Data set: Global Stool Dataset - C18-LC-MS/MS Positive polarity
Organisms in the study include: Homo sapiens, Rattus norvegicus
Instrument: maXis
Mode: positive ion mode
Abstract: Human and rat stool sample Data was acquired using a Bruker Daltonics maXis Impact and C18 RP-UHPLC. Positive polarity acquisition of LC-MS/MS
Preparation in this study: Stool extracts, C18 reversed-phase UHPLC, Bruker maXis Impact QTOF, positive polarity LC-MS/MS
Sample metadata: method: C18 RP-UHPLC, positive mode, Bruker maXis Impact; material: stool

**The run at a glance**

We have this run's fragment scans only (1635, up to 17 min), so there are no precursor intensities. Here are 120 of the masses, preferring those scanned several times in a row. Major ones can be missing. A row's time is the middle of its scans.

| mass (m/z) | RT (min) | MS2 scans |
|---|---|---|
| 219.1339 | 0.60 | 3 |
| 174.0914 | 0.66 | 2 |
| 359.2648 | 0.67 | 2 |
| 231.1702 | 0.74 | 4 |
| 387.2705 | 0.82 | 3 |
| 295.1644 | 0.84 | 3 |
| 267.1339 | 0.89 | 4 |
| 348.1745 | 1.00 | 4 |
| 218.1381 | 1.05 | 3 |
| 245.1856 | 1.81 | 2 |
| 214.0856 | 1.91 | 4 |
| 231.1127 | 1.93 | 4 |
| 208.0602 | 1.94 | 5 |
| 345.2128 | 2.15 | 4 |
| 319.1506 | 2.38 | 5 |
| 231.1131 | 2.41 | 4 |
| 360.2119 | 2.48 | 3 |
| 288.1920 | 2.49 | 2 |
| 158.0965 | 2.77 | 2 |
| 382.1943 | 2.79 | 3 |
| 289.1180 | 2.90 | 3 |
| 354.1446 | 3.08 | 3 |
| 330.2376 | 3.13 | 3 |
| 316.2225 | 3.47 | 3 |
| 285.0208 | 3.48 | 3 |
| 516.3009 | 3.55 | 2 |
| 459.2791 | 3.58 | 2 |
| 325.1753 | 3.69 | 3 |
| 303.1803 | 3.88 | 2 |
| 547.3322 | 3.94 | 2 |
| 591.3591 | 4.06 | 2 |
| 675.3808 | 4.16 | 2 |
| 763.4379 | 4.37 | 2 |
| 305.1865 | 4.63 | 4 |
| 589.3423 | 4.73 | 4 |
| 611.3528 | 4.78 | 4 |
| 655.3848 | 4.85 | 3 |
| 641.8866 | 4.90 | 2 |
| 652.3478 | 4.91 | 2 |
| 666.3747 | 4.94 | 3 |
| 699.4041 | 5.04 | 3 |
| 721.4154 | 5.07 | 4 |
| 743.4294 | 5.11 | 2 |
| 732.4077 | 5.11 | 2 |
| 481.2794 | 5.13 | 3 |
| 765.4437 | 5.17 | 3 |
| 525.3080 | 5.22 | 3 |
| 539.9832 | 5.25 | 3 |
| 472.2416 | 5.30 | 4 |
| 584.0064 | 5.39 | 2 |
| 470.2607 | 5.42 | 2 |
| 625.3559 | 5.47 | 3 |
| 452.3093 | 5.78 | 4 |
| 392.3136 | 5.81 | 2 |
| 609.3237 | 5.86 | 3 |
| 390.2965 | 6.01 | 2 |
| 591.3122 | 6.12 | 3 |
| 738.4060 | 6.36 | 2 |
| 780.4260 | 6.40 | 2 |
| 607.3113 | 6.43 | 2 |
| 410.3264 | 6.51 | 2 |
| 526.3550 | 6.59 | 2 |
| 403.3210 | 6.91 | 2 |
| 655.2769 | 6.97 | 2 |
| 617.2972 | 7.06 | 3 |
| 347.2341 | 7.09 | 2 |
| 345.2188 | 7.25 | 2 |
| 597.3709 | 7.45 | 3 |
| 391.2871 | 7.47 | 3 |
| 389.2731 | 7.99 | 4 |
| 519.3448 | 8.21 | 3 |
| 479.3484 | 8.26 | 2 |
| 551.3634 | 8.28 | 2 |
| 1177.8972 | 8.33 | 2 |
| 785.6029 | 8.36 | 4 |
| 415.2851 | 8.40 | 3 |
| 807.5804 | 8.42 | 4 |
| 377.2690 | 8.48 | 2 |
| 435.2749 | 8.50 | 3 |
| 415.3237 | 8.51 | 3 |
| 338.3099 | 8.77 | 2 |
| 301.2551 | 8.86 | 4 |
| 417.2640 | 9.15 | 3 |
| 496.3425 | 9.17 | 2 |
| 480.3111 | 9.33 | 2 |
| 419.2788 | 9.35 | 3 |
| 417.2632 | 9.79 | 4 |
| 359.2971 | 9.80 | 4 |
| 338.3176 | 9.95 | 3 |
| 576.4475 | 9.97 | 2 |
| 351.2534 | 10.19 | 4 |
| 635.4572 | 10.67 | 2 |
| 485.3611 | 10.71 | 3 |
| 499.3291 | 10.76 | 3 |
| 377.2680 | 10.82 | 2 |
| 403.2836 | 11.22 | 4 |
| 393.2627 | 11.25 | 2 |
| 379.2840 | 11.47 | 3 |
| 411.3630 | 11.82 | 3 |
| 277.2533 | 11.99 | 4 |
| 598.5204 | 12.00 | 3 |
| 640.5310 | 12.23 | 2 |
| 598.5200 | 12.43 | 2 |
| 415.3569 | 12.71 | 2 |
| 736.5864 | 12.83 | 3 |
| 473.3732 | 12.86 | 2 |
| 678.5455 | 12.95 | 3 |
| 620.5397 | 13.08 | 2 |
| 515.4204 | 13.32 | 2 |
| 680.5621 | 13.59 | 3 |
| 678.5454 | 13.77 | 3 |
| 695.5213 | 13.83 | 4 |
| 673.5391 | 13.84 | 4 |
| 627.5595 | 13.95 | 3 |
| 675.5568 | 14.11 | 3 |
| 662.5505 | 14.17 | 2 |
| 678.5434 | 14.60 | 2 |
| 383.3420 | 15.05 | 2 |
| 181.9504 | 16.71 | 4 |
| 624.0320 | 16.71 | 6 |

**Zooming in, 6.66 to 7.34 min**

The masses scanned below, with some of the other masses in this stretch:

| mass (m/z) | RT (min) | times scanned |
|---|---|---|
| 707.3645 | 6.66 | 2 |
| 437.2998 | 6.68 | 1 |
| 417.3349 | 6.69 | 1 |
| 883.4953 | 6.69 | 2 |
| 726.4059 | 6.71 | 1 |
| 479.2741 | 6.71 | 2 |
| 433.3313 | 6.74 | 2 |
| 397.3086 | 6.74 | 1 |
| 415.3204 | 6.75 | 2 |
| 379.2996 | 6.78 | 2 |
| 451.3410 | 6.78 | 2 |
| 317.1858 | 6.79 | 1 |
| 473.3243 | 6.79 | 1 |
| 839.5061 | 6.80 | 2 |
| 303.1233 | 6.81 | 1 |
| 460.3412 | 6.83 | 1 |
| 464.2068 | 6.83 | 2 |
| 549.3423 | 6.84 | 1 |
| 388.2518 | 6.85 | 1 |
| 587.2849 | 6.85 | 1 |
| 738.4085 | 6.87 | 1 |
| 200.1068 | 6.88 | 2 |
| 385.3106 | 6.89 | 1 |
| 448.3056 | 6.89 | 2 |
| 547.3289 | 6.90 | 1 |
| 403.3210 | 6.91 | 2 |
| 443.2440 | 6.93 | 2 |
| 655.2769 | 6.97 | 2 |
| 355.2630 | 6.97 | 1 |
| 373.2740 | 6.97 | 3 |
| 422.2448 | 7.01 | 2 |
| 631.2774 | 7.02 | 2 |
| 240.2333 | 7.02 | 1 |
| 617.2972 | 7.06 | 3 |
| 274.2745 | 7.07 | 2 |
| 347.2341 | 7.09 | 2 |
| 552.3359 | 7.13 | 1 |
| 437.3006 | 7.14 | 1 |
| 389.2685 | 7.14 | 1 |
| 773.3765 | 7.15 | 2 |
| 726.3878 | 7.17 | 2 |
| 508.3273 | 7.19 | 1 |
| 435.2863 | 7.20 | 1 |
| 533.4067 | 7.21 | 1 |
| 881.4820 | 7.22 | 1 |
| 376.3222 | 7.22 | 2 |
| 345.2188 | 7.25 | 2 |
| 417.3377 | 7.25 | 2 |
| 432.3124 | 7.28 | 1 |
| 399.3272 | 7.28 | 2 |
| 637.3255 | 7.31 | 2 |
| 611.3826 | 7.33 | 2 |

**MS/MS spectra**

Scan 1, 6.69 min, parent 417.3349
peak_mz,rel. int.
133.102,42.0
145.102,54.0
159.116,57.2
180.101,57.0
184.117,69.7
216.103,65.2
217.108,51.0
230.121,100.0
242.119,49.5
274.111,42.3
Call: No formula scored well. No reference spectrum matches.

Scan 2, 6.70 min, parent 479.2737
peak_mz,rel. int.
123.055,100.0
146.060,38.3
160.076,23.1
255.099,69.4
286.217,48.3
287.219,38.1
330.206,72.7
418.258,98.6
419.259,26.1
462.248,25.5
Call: Ion formula C25H39N2O7+; adduct and structure open.
Peaks:
- m/z 123.055 C6H7N2O+
- m/z 146.060 C9H8NO+
- m/z 160.076 C10H10NO+
- m/z 255.099 C11H15N2O5+
- m/z 286.217 C19H28NO+
- m/z 330.206 C20H28NO3+
- m/z 418.258 C24H36NO5+ (loss of CH3NO2)
- m/z 462.248 C25H36NO7+ (loss of NH3)

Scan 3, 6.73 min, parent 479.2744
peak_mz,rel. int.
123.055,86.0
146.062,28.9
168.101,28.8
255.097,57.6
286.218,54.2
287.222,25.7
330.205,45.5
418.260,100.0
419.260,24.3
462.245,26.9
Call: Tentative composition C25H39N2O7+. This scan alone may not settle the call.
Peaks:
- m/z 123.055 C6H7N2O+
- m/z 146.062 C9H8NO+
- m/z 168.101 C9H14NO2+
- m/z 255.097 C11H15N2O5+
- m/z 286.218 C19H28NO+
- m/z 418.260 C24H36NO5+ (loss of CH3NO2)
- m/z 462.245 C25H36NO7+ (loss of NH3)

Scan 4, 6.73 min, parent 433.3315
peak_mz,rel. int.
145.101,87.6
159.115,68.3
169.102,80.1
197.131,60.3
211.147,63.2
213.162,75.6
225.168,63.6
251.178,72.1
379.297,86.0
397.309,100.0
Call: Ion formula C27H45O4+; adduct and structure open. Class: Steroids and steroid derivatives.
Peaks:
- m/z 145.101 C11H13+
- m/z 169.102 C13H13+
- m/z 211.147 C16H19+
- m/z 213.162 C16H21+
- m/z 379.297 C27H39O+ (loss of 3 H2O)
- m/z 397.309 C27H41O2+ (loss of 2 H2O)

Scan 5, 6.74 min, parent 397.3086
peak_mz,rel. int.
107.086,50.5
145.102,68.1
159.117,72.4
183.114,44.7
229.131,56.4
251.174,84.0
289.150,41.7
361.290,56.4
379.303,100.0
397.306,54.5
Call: Mass differences fit 2 H2O to 361.290. Fragments with one fitting formula: 145.102 C11H13+. No formula scored well. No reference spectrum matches.

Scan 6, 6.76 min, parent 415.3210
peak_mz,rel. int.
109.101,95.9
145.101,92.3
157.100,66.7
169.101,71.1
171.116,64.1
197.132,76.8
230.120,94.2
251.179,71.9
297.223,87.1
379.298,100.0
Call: Ion formula C27H43O3+; adduct and structure open. This scan alone may not settle the call.
Peaks:
- m/z 109.101 C8H13+
- m/z 145.101 C11H13+
- m/z 157.100 C12H13+
- m/z 169.101 C13H13+
- m/z 171.116 C13H15+
- m/z 197.132 C15H17+
- m/z 297.223 C21H29O+
- m/z 379.298 C27H39O+ (loss of 2 H2O)

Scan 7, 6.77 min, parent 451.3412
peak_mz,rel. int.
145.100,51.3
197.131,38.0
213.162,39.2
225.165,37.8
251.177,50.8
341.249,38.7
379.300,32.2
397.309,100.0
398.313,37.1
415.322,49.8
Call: Ion formula C27H47O5+; adduct and structure open. Class: Steroids and steroid derivatives.
Peaks:
- m/z 145.100 C11H13+
- m/z 213.162 C16H21+
- m/z 225.165 C17H21+
- m/z 379.300 C27H39O+
- m/z 397.309 C27H41O2+ (loss of 3 H2O)
- m/z 415.322 C27H43O3+ (loss of 2 H2O)

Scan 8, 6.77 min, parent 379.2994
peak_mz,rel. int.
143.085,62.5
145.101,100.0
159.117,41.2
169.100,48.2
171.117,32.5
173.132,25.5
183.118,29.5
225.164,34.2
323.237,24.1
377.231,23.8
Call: Tentative composition C27H39O+. May be an in-source fragment.
Peaks:
- m/z 143.085 C11H11+
- m/z 145.101 C11H13+
- m/z 159.117 C12H15+
- m/z 171.117 C13H15+
- m/z 173.132 C13H17+
- m/z 183.118 C14H15+
- m/z 225.164 C17H21+
- m/z 323.237 C23H31O+ (loss of C4H8)

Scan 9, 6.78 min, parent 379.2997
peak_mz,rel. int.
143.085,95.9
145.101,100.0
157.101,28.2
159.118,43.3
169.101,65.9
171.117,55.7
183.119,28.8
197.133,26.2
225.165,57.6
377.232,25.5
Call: Tentative composition C27H39O+. May be an in-source fragment.
Peaks:
- m/z 143.085 C11H11+
- m/z 145.101 C11H13+
- m/z 157.101 C12H13+
- m/z 159.118 C12H15+
- m/z 169.101 C13H13+
- m/z 171.117 C13H15+
- m/z 183.119 C14H15+
- m/z 197.133 C15H17+
- m/z 225.165 C17H21+

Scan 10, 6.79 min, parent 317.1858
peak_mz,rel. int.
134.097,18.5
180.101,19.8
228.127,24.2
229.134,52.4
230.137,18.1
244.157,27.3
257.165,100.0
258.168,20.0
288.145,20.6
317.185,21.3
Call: Ion C18H25N2O3+, likely [M+H]+ of C18H24N2O3; structure open.
Peaks:
- m/z 134.097 C9H12N+
- m/z 180.101 C10H14NO2+
- m/z 229.134 C14H17N2O+ (loss of C4H8O2)
- m/z 257.165 C16H21N2O+ (loss of C2H4O2)
- m/z 317.185 C18H25N2O3+ precursor

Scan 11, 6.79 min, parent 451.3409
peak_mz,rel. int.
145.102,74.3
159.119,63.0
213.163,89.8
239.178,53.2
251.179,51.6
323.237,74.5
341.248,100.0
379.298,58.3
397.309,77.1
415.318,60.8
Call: Tentative composition C27H47O5+. Class: Steroids and steroid derivatives.
Peaks:
- m/z 145.102 C11H13+
- m/z 159.119 C12H15+
- m/z 213.163 C16H21+
- m/z 239.178 C18H23+
- m/z 379.298 C27H39O+
- m/z 397.309 C27H41O2+ (loss of 3 H2O)
- m/z 415.318 C27H43O3+ (loss of 2 H2O)

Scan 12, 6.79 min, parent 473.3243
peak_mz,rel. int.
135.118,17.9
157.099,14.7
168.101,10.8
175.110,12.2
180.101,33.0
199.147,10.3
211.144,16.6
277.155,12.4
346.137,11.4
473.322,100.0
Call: Ion formula C27H46NaO5+; adduct and structure open. This ion alone may not settle the call.
Peaks:
- m/z 135.118 C10H15+
- m/z 175.110 C10H16NaO+
- m/z 473.322 C27H46NaO5+ precursor

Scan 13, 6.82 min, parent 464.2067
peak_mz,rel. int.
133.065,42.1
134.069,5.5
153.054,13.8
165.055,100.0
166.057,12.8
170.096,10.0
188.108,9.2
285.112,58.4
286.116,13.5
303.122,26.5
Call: Tentative composition C27H30NO6+.
Peaks:
- m/z 133.065 C9H9O+
- m/z 153.054 C8H9O3+
- m/z 165.055 C9H9O3+
- m/z 170.096 C12H12N+
- m/z 188.108 C12H14NO+
- m/z 285.112 C17H17O4+
- m/z 303.122 C17H19O5+

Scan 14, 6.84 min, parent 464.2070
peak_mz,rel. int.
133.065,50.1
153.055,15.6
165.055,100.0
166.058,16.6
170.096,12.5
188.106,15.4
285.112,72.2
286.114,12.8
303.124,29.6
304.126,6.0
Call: Tentative composition C27H30NO6+.
Peaks:
- m/z 133.065 C9H9O+
- m/z 153.055 C8H9O3+
- m/z 165.055 C9H9O3+
- m/z 170.096 C12H12N+
- m/z 285.112 C17H17O4+
- m/z 303.124 C17H19O5+

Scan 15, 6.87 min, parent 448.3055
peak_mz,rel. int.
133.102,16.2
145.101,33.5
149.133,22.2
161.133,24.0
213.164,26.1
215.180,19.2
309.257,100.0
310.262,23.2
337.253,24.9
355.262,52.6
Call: Ion C26H42NO5+, likely [M+H]+ of C26H41NO5; structure open. Class: Steroids and steroid derivatives.
Peaks:
- m/z 133.102 C10H13+
- m/z 145.101 C11H13+
- m/z 149.133 C11H17+
- m/z 161.133 C12H17+
- m/z 213.164 C16H21+
- m/z 215.180 C16H23+
- m/z 309.257 C23H33+
- m/z 337.253 C24H33O+
- m/z 355.262 C24H35O2+ (loss of C2H7NO3)
Chance of each structure for C26H41NO5 [M+H]+:
- 12% CC(CCC(=O)NCC(=O)O)C1CCC2C3CCC4CC(O)CCC4(C)C3CC(=O)C12C (in silico)
- 88% not listed

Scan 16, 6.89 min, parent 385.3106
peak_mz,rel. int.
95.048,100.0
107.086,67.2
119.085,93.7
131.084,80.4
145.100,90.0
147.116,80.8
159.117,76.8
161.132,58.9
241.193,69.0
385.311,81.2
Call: Tentative composition C26H41O2+.
Peaks:
- m/z 95.048 C6H7O+
- m/z 107.086 C8H11+
- m/z 119.085 C9H11+
- m/z 131.084 C10H11+
- m/z 145.100 C11H13+
- m/z 147.116 C11H15+
- m/z 159.117 C12H15+
- m/z 161.132 C12H17+
- m/z 385.311 C26H41O2+ precursor

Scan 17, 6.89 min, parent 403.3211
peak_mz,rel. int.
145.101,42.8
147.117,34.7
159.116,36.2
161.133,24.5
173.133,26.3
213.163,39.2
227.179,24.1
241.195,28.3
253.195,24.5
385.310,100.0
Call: Ion C26H43O3+, likely [M+H-2H2O]+ of C26H46O5; structure open. Class: Steroids and steroid derivatives.
Peaks:
- m/z 145.101 C11H13+
- m/z 147.117 C11H15+
- m/z 159.116 C12H15+
- m/z 161.133 C12H17+
- m/z 173.133 C13H17+
- m/z 213.163 C16H21+
- m/z 227.179 C17H23+
- m/z 241.195 C18H25+
- m/z 385.310 C26H41O2+ (loss of H2O)
Chance of each structure for C26H46O5 [M+H-2H2O]+:
- 12% CC(CCC(O)CCO)C1CCC2C3C(O)CC4CC(O)CCC4(C)C3CC(O)C12C
- 6% CC(O)C(O)CCC(C)C1CCC2C3C(O)CC4CC(O)CCC4(C)C3CC(O)C12C
- 5% CC(CCCC(O)CO)C1CCC2C3C(O)CC4CC(O)CCC4(C)C3CC(O)C12C (in silico)
- 77% not listed

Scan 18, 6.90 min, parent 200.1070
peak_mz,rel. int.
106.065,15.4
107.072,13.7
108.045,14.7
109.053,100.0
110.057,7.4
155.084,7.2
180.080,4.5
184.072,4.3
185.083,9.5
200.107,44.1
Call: Ion C13H14NO+, likely [M+H]+ of C13H13NO; structure open. Class: Benzene and substituted derivatives.
Peaks:
- m/z 106.065 C7H8N+ (loss of C6H6O)
- m/z 108.045 C6H6NO+ (loss of C7H8)
- m/z 155.084 C12H11+ (loss of CH3NO)
- m/z 200.107 C13H14NO+ precursor

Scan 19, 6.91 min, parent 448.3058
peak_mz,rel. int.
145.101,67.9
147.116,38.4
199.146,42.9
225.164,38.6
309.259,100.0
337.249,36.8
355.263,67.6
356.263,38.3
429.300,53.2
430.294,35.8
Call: Tentative composition C26H42NO5+. Class: Steroids and steroid derivatives.
Peaks:
- m/z 145.101 C11H13+
- m/z 147.116 C11H15+
- m/z 225.164 C17H21+
- m/z 309.259 C23H33+
- m/z 355.263 C24H35O2+ (loss of C2H7NO3)
- m/z 356.263 C23H34NO2+ (loss of C3H8O3)
- m/z 430.294 C26H40NO4+ (loss of H2O)

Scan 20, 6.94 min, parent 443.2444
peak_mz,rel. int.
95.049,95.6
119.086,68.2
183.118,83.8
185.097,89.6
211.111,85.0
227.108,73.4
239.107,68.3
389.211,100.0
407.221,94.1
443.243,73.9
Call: Tentative composition C26H35O6+.
Peaks:
- m/z 95.049 C6H7O+
- m/z 119.086 C9H11+
- m/z 183.118 C14H15+
- m/z 185.097 C13H13O+
- m/z 211.111 C15H15O+
- m/z 227.108 C15H15O2+
- m/z 239.107 C16H15O2+
- m/z 389.211 C26H29O3+ (loss of 3 H2O)
- m/z 407.221 C26H31O4+ (loss of 2 H2O)
- m/z 443.243 C26H35O6+ precursor

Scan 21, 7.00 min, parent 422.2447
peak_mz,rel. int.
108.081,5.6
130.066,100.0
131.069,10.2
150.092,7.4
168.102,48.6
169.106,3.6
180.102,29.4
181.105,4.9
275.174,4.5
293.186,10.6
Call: Ion C25H32N3O3+, likely [M+H]+ of C25H31N3O3; structure open.
Peaks:
- m/z 108.081 C7H10N+
- m/z 130.066 C9H8N+
- m/z 150.092 C9H12NO+
- m/z 168.102 C9H14NO2+
- m/z 180.102 C10H14NO2+
- m/z 275.174 C16H23N2O2+
- m/z 293.186 C16H25N2O3+

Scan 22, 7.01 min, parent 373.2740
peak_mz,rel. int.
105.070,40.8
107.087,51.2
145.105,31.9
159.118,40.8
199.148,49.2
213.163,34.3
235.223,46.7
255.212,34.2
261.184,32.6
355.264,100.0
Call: Likely cholic acid, CC(CCC(=O)O)C1CCC2C3C(O)CC4CC(O)CCC4(C)C3CC(O)C12C or a close isomer (C24H40O5, [M+H-2H2O]+). Class: Steroids and steroid derivatives.
Peaks:
- m/z 105.070 C8H9+
- m/z 107.087 C8H11+
- m/z 159.118 C12H15+
- m/z 199.148 C15H19+
- m/z 213.163 C16H21+
- m/z 255.212 C19H27+
- m/z 261.184 C17H25O2+
- m/z 355.264 C24H35O2+ (loss of H2O)
Chance of each structure:
- 20% cholic acid, CC(CCC(=O)O)C1CCC2C3C(O)CC4CC(O)CCC4(C)C3CC(O)C12C as [M+H-2H2O]+
- 11% avicholic acid, CC(CCC(=O)O)C1C(O)CC2C3C(O)CC4CC(O)CCC4(C)C3CCC21C as [M+H-2H2O]+
- 5% Cygnocholic acid, CC(CCC(=O)O)C1CC(O)C2C3C(O)CC4CC(O)CCC4(C)C3CCC12C as [M+H-2H2O]+
- 5% 3alpha,7beta-Dihydroxy-5beta-chol-22-en-24-oic Acid, CC(C=CC(=O)O)C1CCC2C3C(O)CC4CC(O)CCC4(C)C3CCC12C as [M+H-H2O]+
- 4% CC(CCC(=O)O)C1CCC2C3C(O)CC4CC(O)CCC4(C)C3C(O)CC12C as [M+H-2H2O]+
- 55% not listed

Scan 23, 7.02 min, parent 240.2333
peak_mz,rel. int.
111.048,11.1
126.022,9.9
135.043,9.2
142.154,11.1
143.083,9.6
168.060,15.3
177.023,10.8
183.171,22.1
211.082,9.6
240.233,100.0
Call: Tentative composition C15H30NO+. This scan alone may not settle the call.

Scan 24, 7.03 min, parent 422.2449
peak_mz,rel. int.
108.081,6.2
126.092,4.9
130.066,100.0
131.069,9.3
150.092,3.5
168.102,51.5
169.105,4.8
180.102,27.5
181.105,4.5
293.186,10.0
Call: Ion C25H32N3O3+, likely [M+H]+ of C25H31N3O3; structure open.
Peaks:
- m/z 108.081 C7H10N+
- m/z 126.092 C7H12NO+
- m/z 130.066 C9H8N+
- m/z 168.102 C9H14NO2+
- m/z 180.102 C10H14NO2+
- m/z 293.186 C16H25N2O3+

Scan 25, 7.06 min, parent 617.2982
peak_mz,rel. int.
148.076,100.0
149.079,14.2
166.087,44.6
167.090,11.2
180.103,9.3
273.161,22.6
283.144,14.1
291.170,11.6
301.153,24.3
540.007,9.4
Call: Ion C34H41N4O7+, likely [M+H]+ of C34H40N4O7; structure open. Class: Tetrapyrroles and derivatives.
Peaks:
- m/z 148.076 C9H10NO+
- m/z 166.087 C9H12NO2+
- m/z 180.103 C10H14NO2+
- m/z 273.161 C16H21N2O2+
Chance of each structure for C34H40N4O7 [M+H]+:
- 17% CCC1=C(C)C(Cc2[nH]c(C3c4[nH]c(Cc5[nH]c(C=O)c(C)c5CC)c(C)c4C(=O)C3C(=O)O)c(CCC(=O)O)c2C)NC1=O (in silico)
- 83% not listed

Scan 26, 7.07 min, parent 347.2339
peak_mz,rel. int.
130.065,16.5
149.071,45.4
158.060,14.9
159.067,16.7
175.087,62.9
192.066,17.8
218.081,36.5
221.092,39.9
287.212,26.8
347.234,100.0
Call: Ion C20H31N2O3+, likely [M+H]+ of C20H30N2O3; structure open.
Peaks:
- m/z 130.065 C9H8N+
- m/z 149.071 C8H9N2O+
- m/z 158.060 C10H8NO+
- m/z 175.087 C10H11N2O+
- m/z 192.066 C10H10NO3+
- m/z 218.081 C12H12NO3+
- m/z 221.092 C11H13N2O3+
- m/z 287.212 C18H27N2O+ (loss of C2H4O2)
- m/z 347.234 C20H31N2O3+ precursor

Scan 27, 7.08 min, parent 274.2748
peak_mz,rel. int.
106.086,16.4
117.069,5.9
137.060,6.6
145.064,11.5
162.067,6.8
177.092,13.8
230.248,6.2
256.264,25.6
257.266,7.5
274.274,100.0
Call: Tentative composition C16H36NO2+.

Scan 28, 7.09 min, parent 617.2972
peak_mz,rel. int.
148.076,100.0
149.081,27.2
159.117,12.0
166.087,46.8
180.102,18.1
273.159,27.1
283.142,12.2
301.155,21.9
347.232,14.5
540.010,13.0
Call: Ion C34H41N4O7+, likely [M+H]+ of C34H40N4O7; structure open. Class: Tetrapyrroles and derivatives. This scan alone may not settle the call.
Peaks:
- m/z 148.076 C9H10NO+
- m/z 159.117 C12H15+
- m/z 166.087 C9H12NO2+
- m/z 180.102 C10H14NO2+
Chance of each structure for C34H40N4O7 [M+H]+:
- 13% CCC1=C(C)C(Cc2[nH]c(C3c4[nH]c(Cc5[nH]c(C=O)c(C)c5CC)c(C)c4C(=O)C3C(=O)O)c(CCC(=O)O)c2C)NC1=O (in silico)
- 87% not listed

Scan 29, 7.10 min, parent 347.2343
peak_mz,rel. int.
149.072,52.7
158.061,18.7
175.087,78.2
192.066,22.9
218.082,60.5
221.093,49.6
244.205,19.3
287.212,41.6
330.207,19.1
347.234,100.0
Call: Ion C20H31N2O3+, likely [M+H]+ of C20H30N2O3; structure open.
Peaks:
- m/z 149.072 C8H9N2O+
- m/z 158.061 C10H8NO+
- m/z 175.087 C10H11N2O+
- m/z 192.066 C10H10NO3+
- m/z 218.082 C12H12NO3+
- m/z 221.093 C11H13N2O3+
- m/z 244.205 C17H26N+
- m/z 287.212 C18H27N2O+ (loss of C2H4O2)
- m/z 330.207 C20H28NO3+ (loss of NH3)
- m/z 347.234 C20H31N2O3+ precursor

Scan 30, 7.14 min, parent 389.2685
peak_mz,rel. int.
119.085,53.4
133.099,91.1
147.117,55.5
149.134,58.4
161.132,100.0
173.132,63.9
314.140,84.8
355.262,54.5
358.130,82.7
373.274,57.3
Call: Tentative composition C24H37O4+.

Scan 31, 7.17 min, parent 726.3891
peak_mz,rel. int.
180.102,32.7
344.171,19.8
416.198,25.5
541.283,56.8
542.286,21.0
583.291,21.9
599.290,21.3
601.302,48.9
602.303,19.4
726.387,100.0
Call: Candidate ion formulas, none certain: C40H56NO11+ 0.19. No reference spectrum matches.

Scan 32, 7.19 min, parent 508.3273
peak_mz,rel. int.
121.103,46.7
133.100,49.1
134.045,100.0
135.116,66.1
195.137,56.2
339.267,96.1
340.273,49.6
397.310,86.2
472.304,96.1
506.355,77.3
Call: Tentative composition C28H46NO7+.
Peaks:
- m/z 121.103 C9H13+
- m/z 133.100 C10H13+
- m/z 134.045 C4H8NO4+
- m/z 135.116 C10H15+
- m/z 195.137 C12H19O2+
- m/z 339.267 C24H35O+
- m/z 397.310 C27H41O2+
- m/z 472.304 C28H42NO5+ (loss of 2 H2O)

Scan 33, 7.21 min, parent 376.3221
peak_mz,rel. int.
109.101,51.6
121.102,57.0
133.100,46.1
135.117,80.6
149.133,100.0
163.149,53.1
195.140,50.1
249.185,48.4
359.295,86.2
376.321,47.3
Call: Ion formula C24H42NO2+; adduct and structure open. Class: Steroids and steroid derivatives.
Peaks:
- m/z 109.101 C8H13+
- m/z 121.102 C9H13+
- m/z 133.100 C10H13+
- m/z 135.117 C10H15+
- m/z 149.133 C11H17+
- m/z 163.149 C12H19+
- m/z 195.140 C12H19O2+
- m/z 249.185 C16H25O2+
- m/z 359.295 C24H39O2+ (loss of NH3)
- m/z 376.321 C24H42NO2+ precursor

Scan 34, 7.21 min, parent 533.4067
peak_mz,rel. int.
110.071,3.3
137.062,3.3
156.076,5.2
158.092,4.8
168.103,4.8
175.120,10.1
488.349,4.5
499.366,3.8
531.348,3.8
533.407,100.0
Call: Mass differences fit C2H7N to 488.349. No formula scored well. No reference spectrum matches.

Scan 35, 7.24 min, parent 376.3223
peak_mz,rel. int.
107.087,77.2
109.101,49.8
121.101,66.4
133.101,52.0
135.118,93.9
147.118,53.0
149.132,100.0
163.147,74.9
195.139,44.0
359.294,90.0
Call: Tentative composition C24H42NO2+.
Peaks:
- m/z 107.087 C8H11+
- m/z 109.101 C8H13+
- m/z 121.101 C9H13+
- m/z 133.101 C10H13+
- m/z 135.118 C10H15+
- m/z 147.118 C11H15+
- m/z 149.132 C11H17+
- m/z 195.139 C12H19O2+
- m/z 359.294 C24H39O2+ (loss of NH3)

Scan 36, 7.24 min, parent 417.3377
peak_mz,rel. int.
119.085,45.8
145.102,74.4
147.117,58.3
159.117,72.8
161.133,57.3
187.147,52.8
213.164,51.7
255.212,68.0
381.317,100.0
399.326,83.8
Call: Ion C27H45O3+, likely [M+H-2H2O]+ of C27H48O5; structure open. Class: Steroids and steroid derivatives.
Peaks:
- m/z 119.085 C9H11+
- m/z 145.102 C11H13+
- m/z 147.117 C11H15+
- m/z 159.117 C12H15+
- m/z 161.133 C12H17+
- m/z 213.164 C16H21+
- m/z 255.212 C19H27+
- m/z 381.317 C27H41O+ (loss of 2 H2O)
- m/z 399.326 C27H43O2+ (loss of H2O)
Chance of each structure for C27H48O5 [M+H-2H2O]+:
- 6% CC(CO)CC(O)CC(C)C1CCC2C3C(O)CC4CC(O)CCC4(C)C3CC(O)C12C
- 5% Latimerol, CC(CCCC(CO)CO)C1CCC2C3C(O)CC4CC(O)CCC4(C)C3CC(O)C12C
- 4% 5beta-Bufol, CC(CCCC(C)(O)CO)C1CCC2C3C(O)CC4CC(O)CCC4(C)C3CC(O)C12C
- 85% not listed

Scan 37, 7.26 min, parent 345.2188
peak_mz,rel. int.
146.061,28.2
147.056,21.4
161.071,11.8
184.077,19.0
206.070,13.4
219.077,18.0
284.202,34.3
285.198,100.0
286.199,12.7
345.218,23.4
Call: Ion C20H29N2O3+, likely [M+H]+ of C20H28N2O3; structure open.
Peaks:
- m/z 146.061 C9H8NO+
- m/z 147.056 C8H7N2O+
- m/z 161.071 C9H9N2O+
- m/z 184.077 C12H10NO+
- m/z 219.077 C11H11N2O3+
- m/z 284.202 C19H26NO+ (loss of CH3NO2)
- m/z 285.198 C18H25N2O+ (loss of C2H4O2)
- m/z 345.218 C20H29N2O3+ precursor

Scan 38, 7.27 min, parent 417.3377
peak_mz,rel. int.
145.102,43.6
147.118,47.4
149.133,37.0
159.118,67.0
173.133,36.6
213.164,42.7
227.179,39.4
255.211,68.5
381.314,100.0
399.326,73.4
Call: Ion C27H45O3+, likely [M+H-2H2O]+ of C27H48O5; structure open. Class: Steroids and steroid derivatives.
Peaks:
- m/z 145.102 C11H13+
- m/z 147.118 C11H15+
- m/z 149.133 C11H17+
- m/z 159.118 C12H15+
- m/z 173.133 C13H17+
- m/z 213.164 C16H21+
- m/z 227.179 C17H23+
- m/z 255.211 C19H27+
- m/z 381.314 C27H41O+ (loss of 2 H2O)
- m/z 399.326 C27H43O2+ (loss of H2O)
Chance of each structure for C27H48O5 [M+H-2H2O]+:
- 6% CC(CO)CC(O)CC(C)C1CCC2C3C(O)CC4CC(O)CCC4(C)C3CC(O)C12C
- 5% Latimerol, CC(CCCC(CO)CO)C1CCC2C3C(O)CC4CC(O)CCC4(C)C3CC(O)C12C
- 4% 5beta-Bufol, CC(CCCC(C)(O)CO)C1CCC2C3C(O)CC4CC(O)CCC4(C)C3CC(O)C12C
- 85% not listed

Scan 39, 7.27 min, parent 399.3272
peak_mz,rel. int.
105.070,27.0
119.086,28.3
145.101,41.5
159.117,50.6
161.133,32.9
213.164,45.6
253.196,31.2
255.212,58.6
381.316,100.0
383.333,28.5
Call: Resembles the [M+H-2H2O]+ spectrum of trihydroxycholestanoic acid (CC(CCCC(C)C1CCC2C3C(O)CC4CC(O)CCC4(C)C3CC(O)C12C)C(=O)O, m/z 415.3207); the precursor differs by -O. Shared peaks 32, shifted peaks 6. That gives C27H43O2+. The formula is firmer than the structure.
Peaks:
- m/z 105.070 C8H9+
- m/z 119.086 C9H11+
- m/z 145.101 C11H13+
- m/z 159.117 C12H15+
- m/z 161.133 C12H17+
- m/z 213.164 C16H21+
- m/z 253.196 C19H25+
- m/z 255.212 C19H27+
- m/z 381.316 C27H41O+ (loss of H2O)

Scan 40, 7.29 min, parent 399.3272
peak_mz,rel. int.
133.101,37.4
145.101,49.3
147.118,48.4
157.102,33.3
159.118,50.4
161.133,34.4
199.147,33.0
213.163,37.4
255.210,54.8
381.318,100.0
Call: Ion formula C27H43O2+; adduct and structure open. Class: Steroids and steroid derivatives.
Peaks:
- m/z 133.101 C10H13+
- m/z 145.101 C11H13+
- m/z 147.118 C11H15+
- m/z 157.102 C12H13+
- m/z 159.118 C12H15+
- m/z 161.133 C12H17+
- m/z 199.147 C15H19+
- m/z 213.163 C16H21+
- m/z 255.210 C19H27+
- m/z 381.318 C27H41O+ (loss of H2O)

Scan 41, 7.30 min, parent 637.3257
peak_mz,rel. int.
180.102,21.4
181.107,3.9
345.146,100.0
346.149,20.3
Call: Tentative composition C34H45N4O8+.
Peaks:
- m/z 180.102 C10H14NO2+

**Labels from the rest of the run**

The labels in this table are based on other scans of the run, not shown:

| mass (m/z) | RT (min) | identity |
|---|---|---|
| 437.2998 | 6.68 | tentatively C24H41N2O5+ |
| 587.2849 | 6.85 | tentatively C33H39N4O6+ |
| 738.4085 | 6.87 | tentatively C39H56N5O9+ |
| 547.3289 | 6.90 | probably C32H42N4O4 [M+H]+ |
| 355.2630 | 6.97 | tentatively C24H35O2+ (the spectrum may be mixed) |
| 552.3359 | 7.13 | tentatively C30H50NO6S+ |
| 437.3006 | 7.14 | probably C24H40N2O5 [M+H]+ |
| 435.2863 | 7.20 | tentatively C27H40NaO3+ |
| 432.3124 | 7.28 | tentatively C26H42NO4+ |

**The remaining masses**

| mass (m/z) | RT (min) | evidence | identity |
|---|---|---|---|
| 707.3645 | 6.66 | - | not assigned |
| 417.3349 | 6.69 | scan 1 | not assigned |
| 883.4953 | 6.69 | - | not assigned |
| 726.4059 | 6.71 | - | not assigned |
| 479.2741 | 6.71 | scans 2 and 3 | C25H39N2O7+ |
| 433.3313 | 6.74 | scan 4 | C27H45O4+ |
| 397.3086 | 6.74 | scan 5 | not assigned |
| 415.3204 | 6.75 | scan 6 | probably C27H43O3+ |
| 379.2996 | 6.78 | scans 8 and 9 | tentatively C27H39O+ |
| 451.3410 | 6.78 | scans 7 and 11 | C27H47O5+ |
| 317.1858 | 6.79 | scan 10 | probably C18H24N2O3 [M+H]+ |
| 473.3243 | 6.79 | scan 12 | probably C27H46NaO5+ |
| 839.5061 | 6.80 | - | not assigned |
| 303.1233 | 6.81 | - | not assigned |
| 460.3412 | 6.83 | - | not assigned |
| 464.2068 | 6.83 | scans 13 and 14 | tentatively C27H30NO6+ |
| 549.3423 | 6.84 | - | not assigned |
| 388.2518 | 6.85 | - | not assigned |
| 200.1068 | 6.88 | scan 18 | probably C13H13NO [M+H]+ |
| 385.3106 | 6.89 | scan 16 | tentatively C26H41O2+ |
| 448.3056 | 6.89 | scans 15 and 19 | probably C26H41NO5 [M+H]+ |
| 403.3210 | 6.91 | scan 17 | probably C26H46O5 [M+H-2H2O]+ |
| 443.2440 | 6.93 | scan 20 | tentatively C26H35O6+ |
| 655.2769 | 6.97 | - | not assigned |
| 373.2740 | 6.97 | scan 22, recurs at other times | likely cholic acid or an isomer, C24H40O5 [M+H-2H2O]+ (perhaps background, or a peak's tail) |
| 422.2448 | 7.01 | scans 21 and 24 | probably C25H31N3O3 [M+H]+ |
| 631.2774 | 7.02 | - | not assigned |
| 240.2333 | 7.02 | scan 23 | tentatively C15H30NO+ |
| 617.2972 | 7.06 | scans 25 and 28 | probably C34H40N4O7 [M+H]+ |
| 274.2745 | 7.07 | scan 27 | tentatively C16H36NO2+ |
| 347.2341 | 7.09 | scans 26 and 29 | probably C20H30N2O3 [M+H]+ |
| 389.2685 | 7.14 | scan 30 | tentatively C24H37O4+ |
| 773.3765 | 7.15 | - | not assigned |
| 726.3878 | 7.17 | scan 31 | not assigned |
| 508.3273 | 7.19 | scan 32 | tentatively C28H46NO7+ |
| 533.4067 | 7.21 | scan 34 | not assigned |
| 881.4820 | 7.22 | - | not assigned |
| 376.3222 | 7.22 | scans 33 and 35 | C24H42NO2+ |
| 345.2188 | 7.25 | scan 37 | probably C20H28N2O3 [M+H]+ |
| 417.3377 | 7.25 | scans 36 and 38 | probably C27H48O5 [M+H-2H2O]+ |
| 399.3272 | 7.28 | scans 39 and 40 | C27H43O2+ |
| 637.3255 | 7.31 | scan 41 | tentatively C34H45N4O8+ |
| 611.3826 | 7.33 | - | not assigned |